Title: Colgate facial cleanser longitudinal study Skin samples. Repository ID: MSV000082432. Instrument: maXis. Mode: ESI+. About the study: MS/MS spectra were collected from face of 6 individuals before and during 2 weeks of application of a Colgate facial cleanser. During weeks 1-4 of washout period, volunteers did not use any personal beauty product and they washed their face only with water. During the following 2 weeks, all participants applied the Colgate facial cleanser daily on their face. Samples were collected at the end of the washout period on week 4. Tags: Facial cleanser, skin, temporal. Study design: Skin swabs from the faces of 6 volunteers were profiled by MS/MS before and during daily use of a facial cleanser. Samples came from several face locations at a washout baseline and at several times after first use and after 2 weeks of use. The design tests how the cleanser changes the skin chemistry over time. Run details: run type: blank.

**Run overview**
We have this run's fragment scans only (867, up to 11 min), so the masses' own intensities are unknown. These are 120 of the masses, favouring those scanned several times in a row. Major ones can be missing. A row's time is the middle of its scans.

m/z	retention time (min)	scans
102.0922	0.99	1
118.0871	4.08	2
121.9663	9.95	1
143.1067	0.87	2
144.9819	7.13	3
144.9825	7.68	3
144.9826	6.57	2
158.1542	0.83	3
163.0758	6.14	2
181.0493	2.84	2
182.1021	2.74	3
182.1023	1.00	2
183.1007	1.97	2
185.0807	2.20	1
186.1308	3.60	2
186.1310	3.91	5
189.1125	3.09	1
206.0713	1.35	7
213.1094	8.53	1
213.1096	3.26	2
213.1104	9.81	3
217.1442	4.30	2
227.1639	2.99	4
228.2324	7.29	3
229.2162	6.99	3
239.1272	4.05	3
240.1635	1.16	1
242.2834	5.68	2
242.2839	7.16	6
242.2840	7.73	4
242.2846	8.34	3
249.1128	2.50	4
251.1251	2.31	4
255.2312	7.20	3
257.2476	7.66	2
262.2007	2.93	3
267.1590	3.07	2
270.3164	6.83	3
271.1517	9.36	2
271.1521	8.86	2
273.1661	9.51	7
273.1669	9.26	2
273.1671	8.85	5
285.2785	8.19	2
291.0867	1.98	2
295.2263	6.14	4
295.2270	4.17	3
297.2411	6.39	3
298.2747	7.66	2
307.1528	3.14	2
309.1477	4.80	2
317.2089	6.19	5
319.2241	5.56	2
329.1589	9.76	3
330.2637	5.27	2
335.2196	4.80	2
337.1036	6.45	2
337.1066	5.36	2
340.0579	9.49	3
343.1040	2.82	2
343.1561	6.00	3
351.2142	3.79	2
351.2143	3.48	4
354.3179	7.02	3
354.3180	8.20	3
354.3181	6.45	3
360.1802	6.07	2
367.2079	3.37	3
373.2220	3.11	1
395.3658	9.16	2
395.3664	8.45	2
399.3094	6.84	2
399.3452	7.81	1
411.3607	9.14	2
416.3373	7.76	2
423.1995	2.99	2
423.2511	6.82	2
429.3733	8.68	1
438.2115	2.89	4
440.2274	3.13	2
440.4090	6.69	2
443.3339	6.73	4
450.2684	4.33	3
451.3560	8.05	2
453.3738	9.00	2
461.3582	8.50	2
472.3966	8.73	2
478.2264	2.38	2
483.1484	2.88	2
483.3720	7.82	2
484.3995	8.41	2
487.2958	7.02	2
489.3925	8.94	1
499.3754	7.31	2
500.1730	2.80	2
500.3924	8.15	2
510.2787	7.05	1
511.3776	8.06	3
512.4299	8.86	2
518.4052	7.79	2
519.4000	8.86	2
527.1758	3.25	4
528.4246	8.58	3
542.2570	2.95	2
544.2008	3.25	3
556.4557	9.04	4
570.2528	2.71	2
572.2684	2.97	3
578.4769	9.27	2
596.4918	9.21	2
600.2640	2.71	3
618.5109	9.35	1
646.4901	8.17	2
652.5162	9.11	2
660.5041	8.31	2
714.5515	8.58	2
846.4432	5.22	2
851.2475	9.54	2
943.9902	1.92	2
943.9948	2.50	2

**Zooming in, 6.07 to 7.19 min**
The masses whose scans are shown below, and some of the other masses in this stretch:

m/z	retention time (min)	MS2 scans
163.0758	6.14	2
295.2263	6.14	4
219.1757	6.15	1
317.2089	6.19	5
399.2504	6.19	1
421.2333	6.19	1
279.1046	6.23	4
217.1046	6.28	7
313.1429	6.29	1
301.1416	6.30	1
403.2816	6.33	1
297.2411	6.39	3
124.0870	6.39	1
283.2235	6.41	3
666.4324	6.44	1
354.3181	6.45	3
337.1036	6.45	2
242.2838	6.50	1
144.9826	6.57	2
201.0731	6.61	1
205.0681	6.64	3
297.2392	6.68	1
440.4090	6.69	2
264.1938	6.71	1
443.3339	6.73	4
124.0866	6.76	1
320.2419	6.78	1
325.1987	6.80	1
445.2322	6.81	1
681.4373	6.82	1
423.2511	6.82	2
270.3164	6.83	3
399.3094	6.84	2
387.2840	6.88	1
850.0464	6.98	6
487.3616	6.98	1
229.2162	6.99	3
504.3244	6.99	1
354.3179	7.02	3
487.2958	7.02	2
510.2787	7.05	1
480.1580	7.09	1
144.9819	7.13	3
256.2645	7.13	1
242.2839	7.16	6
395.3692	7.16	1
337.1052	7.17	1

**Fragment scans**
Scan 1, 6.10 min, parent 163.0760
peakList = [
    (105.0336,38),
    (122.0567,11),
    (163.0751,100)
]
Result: Tentative composition C10H11O2+.
Structure candidates for C10H10O2 [M+H]+, most likely first: Benzoylacetone, CC(=O)CC(=O)c1ccccc1 0.07; Allyl benzoate, C=CCOC(=O)c1ccccc1 0.06; none of these 0.87
Fragment ions: 163.0751 C10H11O2+ (precursor); 105.0336 C7H5O+ (C3H6O lost)

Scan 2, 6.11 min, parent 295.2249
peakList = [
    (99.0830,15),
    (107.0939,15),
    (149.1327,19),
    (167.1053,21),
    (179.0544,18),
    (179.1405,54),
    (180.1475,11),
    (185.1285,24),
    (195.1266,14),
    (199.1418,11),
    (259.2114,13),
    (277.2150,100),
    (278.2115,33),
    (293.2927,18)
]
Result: C18H31O3+; most likely C18H30O3 as [M+H]+. No structure assigned. Some main peaks are unassigned, so the spectrum may be mixed.

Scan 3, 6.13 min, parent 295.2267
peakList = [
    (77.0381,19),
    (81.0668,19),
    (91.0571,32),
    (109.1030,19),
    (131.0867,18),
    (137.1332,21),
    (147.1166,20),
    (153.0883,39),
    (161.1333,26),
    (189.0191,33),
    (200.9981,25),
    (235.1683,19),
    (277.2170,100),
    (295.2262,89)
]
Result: The ion is C18H31O3+.

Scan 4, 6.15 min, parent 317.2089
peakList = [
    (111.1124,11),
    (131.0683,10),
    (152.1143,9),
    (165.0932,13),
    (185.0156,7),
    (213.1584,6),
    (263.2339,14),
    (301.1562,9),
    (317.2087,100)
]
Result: Elutes with scan 2, and the two masses fit one molecule, C18H30O3, as [M+H]+ there and [M+Na]+ here. That would make the ion C18H30NaO3+.

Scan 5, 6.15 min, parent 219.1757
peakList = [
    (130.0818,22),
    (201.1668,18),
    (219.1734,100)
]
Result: Tentative composition C15H23O+. Possibly formed in the source.

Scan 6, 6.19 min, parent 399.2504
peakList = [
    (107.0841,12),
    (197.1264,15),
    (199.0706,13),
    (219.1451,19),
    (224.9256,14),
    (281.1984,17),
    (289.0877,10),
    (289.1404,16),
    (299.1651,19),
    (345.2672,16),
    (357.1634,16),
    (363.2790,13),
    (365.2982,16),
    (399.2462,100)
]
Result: The ion is C18H40O7P+. This scan alone may not settle the call.

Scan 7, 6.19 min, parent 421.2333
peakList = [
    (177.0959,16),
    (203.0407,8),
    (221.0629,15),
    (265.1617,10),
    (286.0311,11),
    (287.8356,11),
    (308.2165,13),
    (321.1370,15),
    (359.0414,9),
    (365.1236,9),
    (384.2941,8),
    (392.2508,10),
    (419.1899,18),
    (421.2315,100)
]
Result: Tentative composition C18H39NaO7P+. This scan alone may not settle the call.

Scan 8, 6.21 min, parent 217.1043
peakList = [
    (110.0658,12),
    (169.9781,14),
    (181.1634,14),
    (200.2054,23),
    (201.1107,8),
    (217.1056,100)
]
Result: Tentative composition C6H13N6O3+. This scan alone may not settle the call.

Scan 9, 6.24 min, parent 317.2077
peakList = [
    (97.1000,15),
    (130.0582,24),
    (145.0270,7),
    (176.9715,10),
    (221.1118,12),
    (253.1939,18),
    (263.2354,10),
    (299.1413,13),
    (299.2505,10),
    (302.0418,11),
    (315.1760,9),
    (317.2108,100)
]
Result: Comes out with scan 2, and the two masses fit one molecule, C18H30O3, as [M+H]+ there and [M+Na]+ here. The ion is then C18H30NaO3+.

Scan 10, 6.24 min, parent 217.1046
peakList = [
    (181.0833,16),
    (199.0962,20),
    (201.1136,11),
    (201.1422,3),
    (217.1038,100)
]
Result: Tentative composition C6H13N6O3+.

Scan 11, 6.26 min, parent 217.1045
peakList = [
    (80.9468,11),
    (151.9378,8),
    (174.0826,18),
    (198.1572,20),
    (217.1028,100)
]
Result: Tentative composition C6H13N6O3+. This scan alone may not settle the call.

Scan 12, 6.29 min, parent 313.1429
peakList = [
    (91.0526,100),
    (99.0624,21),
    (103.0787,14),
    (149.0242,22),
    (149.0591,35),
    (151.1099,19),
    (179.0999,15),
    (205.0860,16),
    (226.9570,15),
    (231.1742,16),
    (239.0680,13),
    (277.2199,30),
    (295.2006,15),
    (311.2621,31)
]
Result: The ion is C19H21O4+. Some main peaks are unassigned, so the spectrum may be mixed.

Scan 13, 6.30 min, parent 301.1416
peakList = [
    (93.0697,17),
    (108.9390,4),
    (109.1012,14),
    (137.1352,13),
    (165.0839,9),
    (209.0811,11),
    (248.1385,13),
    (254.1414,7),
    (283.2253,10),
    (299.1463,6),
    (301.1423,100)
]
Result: C16H22NaO4+; most likely C16H22O4 as [M+Na]+. No structure assigned. This scan alone may not settle the call.
Structure candidates for C16H22O4 [M+Na]+, most likely first: Dibutyl phthalate, CCCCOC(=O)c1ccccc1C(=O)OCCCC 0.25; none of these 0.75
Fragment ions: 301.1423 C16H22NaO4+ (precursor); 209.0811 C11H13O4+ (C5H9Na lost); 109.1012 C8H13+; 93.0697 C7H9+

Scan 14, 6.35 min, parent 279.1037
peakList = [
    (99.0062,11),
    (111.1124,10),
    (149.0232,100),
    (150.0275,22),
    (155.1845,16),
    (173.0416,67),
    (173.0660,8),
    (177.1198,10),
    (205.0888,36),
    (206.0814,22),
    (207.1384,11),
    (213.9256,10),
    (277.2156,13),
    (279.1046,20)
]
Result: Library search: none. Tentative formulas, best first: C15H19O3S+, score 0.12.

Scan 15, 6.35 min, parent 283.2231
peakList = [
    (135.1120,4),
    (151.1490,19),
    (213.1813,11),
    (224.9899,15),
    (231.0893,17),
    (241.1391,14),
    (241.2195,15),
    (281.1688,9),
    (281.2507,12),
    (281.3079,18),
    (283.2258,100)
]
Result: Tentative composition C15H32NaO3+. Another ion of the same compound would help confirm this.

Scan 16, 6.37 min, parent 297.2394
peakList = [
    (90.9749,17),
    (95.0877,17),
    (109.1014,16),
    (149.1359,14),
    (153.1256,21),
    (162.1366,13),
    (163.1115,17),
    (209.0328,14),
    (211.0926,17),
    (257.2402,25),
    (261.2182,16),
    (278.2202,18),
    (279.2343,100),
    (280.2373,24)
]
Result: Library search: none. Formula: undetermined. Losses from the precursor: 2 H2O to 261.2182.

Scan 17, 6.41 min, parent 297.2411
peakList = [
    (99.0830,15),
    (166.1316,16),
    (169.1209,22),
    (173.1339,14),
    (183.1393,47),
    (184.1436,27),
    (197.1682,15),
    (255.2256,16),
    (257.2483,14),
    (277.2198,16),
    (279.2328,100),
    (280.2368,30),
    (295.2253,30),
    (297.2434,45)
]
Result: C18H33O3+; most likely C18H32O3 as [M+H]+. No structure assigned.

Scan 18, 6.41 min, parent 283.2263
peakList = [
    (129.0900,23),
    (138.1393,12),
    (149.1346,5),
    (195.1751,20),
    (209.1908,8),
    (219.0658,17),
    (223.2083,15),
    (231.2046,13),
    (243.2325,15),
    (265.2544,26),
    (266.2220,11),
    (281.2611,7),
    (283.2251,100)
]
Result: Tentative composition C17H31O3+. Another ion of the same compound would help confirm this.
Fragment ions: 283.2251 C17H31O3+ (precursor); 209.1908 C14H25O+ (C3H6O2 lost); 195.1751 C13H23O+ (C4H8O2 lost); 129.0900 C7H13O2+

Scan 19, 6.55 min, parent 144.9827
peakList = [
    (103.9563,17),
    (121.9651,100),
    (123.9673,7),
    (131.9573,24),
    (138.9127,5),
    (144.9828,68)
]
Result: Tentative composition C5H2N2NaS+. This scan alone may not settle the call. Some main peaks are unassigned, so the spectrum may be mixed.

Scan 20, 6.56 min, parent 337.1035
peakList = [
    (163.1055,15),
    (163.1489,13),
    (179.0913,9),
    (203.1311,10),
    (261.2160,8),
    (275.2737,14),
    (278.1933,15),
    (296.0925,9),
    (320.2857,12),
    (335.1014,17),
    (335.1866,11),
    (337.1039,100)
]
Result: The ion is C18H18NaO5+. Another ion of the same compound would help confirm this.

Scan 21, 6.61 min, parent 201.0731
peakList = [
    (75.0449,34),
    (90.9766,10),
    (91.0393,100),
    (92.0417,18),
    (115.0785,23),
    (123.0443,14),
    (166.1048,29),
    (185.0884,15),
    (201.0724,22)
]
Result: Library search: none. Formula: undetermined. Low-mass fragments fit 91.0393 C3H7O3+, 75.0449 C3H7O2+.

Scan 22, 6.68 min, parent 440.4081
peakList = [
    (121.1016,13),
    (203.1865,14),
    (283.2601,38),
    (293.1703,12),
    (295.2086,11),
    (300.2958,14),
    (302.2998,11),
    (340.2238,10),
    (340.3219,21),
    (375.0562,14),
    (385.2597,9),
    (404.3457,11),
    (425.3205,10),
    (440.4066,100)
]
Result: Tentative composition C27H54NO3+.

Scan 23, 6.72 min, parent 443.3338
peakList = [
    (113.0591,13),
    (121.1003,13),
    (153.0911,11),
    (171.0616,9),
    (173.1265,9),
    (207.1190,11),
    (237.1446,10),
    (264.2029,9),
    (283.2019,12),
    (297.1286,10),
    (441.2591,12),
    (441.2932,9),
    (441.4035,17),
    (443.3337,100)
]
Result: Tentative composition C23H48NaO6+. Another ion of the same compound would help confirm this.

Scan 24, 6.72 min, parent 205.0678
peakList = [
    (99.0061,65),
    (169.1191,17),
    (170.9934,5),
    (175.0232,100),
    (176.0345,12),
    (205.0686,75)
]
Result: Tentative composition C6H14NaO6+. This scan alone may not settle the call.

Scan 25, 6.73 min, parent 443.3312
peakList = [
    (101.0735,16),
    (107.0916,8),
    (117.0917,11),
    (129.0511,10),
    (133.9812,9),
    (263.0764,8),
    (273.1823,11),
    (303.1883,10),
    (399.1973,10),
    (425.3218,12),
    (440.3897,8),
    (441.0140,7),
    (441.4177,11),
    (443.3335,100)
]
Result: Tentative composition C23H48NaO6+. Another ion of the same compound would help confirm this.

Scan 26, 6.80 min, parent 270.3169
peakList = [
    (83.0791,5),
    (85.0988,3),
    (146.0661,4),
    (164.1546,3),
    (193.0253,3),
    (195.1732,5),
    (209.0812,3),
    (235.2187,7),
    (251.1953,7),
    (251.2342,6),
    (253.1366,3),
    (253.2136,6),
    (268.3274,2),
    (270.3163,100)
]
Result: Tentative composition C18H40N+. This scan alone may not settle the call.

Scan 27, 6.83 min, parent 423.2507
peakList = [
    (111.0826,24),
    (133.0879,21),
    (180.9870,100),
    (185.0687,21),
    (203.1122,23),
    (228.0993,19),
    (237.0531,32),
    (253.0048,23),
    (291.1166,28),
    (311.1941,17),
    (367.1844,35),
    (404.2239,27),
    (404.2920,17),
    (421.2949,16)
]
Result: Tentative composition C20H40O7P+. This scan alone may not settle the call. Some main peaks are unassigned, so the spectrum may be mixed.

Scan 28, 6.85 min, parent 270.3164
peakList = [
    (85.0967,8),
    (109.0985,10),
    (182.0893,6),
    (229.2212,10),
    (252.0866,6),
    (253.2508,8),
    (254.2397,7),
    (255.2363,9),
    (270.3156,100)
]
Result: Tentative composition C18H40N+. This scan alone may not settle the call.

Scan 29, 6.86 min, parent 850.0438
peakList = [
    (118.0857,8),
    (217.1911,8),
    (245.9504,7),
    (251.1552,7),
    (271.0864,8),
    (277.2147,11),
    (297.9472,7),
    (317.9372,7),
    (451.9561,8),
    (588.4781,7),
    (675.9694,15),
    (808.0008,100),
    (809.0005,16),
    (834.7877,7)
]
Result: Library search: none. Formula: undetermined. Losses from the precursor: C3H6 to 808.0008. Low-mass fragments fit 118.0857 C5H12NO2+.

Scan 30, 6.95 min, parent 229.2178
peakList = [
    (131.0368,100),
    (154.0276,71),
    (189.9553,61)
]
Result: Tentative composition C14H29O2+. This scan alone may not settle the call.

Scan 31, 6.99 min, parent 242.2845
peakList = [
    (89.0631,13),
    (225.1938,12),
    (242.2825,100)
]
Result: Tentative composition C16H36N+. This scan alone may not settle the call.

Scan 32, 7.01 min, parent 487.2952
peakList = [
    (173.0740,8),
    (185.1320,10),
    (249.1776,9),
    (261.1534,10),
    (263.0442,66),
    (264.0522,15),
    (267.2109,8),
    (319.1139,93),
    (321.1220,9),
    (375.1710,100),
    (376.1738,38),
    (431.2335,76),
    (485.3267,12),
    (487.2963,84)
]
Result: Tentatively CC(C)(C)c1cc2c(c(C(C)(C)C)c1)OP(=O)(O)Oc1c(cc(C(C)(C)C)cc1C(C)(C)C)C2 (C29H43O4P, [M+H]+). Likely class: Organic phosphoric acids and derivatives.
Structure candidates for C29H43O4P [M+H]+, most likely first: CC(C)(C)c1cc2c(c(C(C)(C)C)c1)OP(=O)(O)Oc1c(cc(C(C)(C)C)cc1C(C)(C)C)C2 0.53; COP1(=O)Oc2c(cc(C(C)(C)C)cc2C(C)(C)C)-c2cc(C(C)(C)C)cc(C(C)(C)C)c2O1 0.03; CC(C)(C)c1cc(C(C)(C)C)c2cc1Cc1cc(c(C(C)(C)C)cc1C(C)(C)C)OP(=O)(O)O2 0.03; none of these 0.41
Fragment ions: 487.2963 C29H44O4P+ (precursor); 431.2335 C25H36O4P+ (C4H8 lost); 375.1710 C21H28O4P+; 321.1220 C17H22O4P+; 267.2109 C20H27+; 263.0442 C13H12O4P+; 185.1320 C14H17+

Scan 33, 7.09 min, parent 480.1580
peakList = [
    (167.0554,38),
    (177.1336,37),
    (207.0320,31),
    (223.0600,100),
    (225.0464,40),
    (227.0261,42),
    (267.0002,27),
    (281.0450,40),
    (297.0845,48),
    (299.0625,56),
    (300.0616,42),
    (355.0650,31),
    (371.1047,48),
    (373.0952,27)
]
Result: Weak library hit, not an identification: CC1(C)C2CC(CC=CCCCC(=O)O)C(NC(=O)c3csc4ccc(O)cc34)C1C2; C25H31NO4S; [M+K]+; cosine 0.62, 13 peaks. Formula: undetermined.

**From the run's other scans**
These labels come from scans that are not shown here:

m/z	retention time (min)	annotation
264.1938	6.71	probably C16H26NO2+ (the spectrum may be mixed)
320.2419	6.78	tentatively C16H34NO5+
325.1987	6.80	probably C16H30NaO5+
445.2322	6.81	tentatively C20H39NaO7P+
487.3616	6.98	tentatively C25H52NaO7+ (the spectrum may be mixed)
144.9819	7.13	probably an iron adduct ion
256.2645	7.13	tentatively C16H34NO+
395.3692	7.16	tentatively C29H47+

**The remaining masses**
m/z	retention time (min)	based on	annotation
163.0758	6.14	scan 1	tentatively C10H11O2+
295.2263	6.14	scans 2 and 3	probably C18H30O3 [M+H]+ (the spectrum may be mixed)
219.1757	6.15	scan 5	tentatively C15H23O+
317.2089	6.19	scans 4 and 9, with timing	probably [M+Na]+ of the molecule that gives 295.2263 (C18H30O3)
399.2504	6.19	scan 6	probably C18H40O7P+
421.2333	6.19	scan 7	tentatively C18H39NaO7P+
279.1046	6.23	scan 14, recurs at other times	unknown (perhaps background, or a peak's tail)
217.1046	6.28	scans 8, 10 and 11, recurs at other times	tentatively C6H13N6O3+ (perhaps background, or a peak's tail)
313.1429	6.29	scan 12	probably C19H21O4+ (the spectrum may be mixed)
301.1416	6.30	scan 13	probably C16H22O4 [M+Na]+
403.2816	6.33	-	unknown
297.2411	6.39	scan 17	probably C18H32O3 [M+H]+
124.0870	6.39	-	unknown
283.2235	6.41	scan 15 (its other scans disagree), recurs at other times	tentatively C15H32NaO3+ (perhaps background, or a peak's tail)
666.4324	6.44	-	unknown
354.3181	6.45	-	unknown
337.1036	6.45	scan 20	probably C18H18NaO5+
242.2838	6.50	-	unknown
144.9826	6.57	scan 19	tentatively C5H2N2NaS+ (the spectrum may be mixed)
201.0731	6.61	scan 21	unknown
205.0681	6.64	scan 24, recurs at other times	tentatively C6H14NaO6+ (perhaps background, or a peak's tail)
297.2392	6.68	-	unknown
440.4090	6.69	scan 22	tentatively C27H54NO3+
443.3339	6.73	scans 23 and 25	tentatively C23H48NaO6+
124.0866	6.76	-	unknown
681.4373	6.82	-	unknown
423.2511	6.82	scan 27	tentatively C20H40O7P+ (the spectrum may be mixed)
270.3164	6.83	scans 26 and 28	tentatively C18H40N+
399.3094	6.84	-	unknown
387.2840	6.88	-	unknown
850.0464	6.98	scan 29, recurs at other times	unknown (perhaps background, or a peak's tail)
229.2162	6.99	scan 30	tentatively C14H29O2+
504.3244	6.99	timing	probably [M+NH4]+ of the molecule that gives 487.2958 (C29H43O4P), usually a lab contaminant
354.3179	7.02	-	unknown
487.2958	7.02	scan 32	tentatively CC(C)(C)c1cc2c(c(C(C)(C)C)c1)OP(=O)(O)Oc1c(cc(C(C)(C)C)cc1C(C)(C)C)C2, C29H43O4P [M+H]+, usually a lab contaminant
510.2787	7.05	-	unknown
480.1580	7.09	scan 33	unknown
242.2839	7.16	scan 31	tentatively C16H36N+
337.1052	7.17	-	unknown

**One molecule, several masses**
- At 6.14 min, 2 masses probably come from one molecule, C18H30O3: 295.2263 [M+H]+ and 317.2089 [M+Na]+.
- At 7.02 min, 2 masses probably come from one molecule, tentatively CC(C)(C)c1cc2c(c(C(C)(C)C)c1)OP(=O)(O)Oc1c(cc(C(C)(C)C)cc1C(C)(C)C)C2 (C29H43O4P), usually a lab contaminant: 487.2958 [M+H]+ and 504.3244 [M+NH4]+.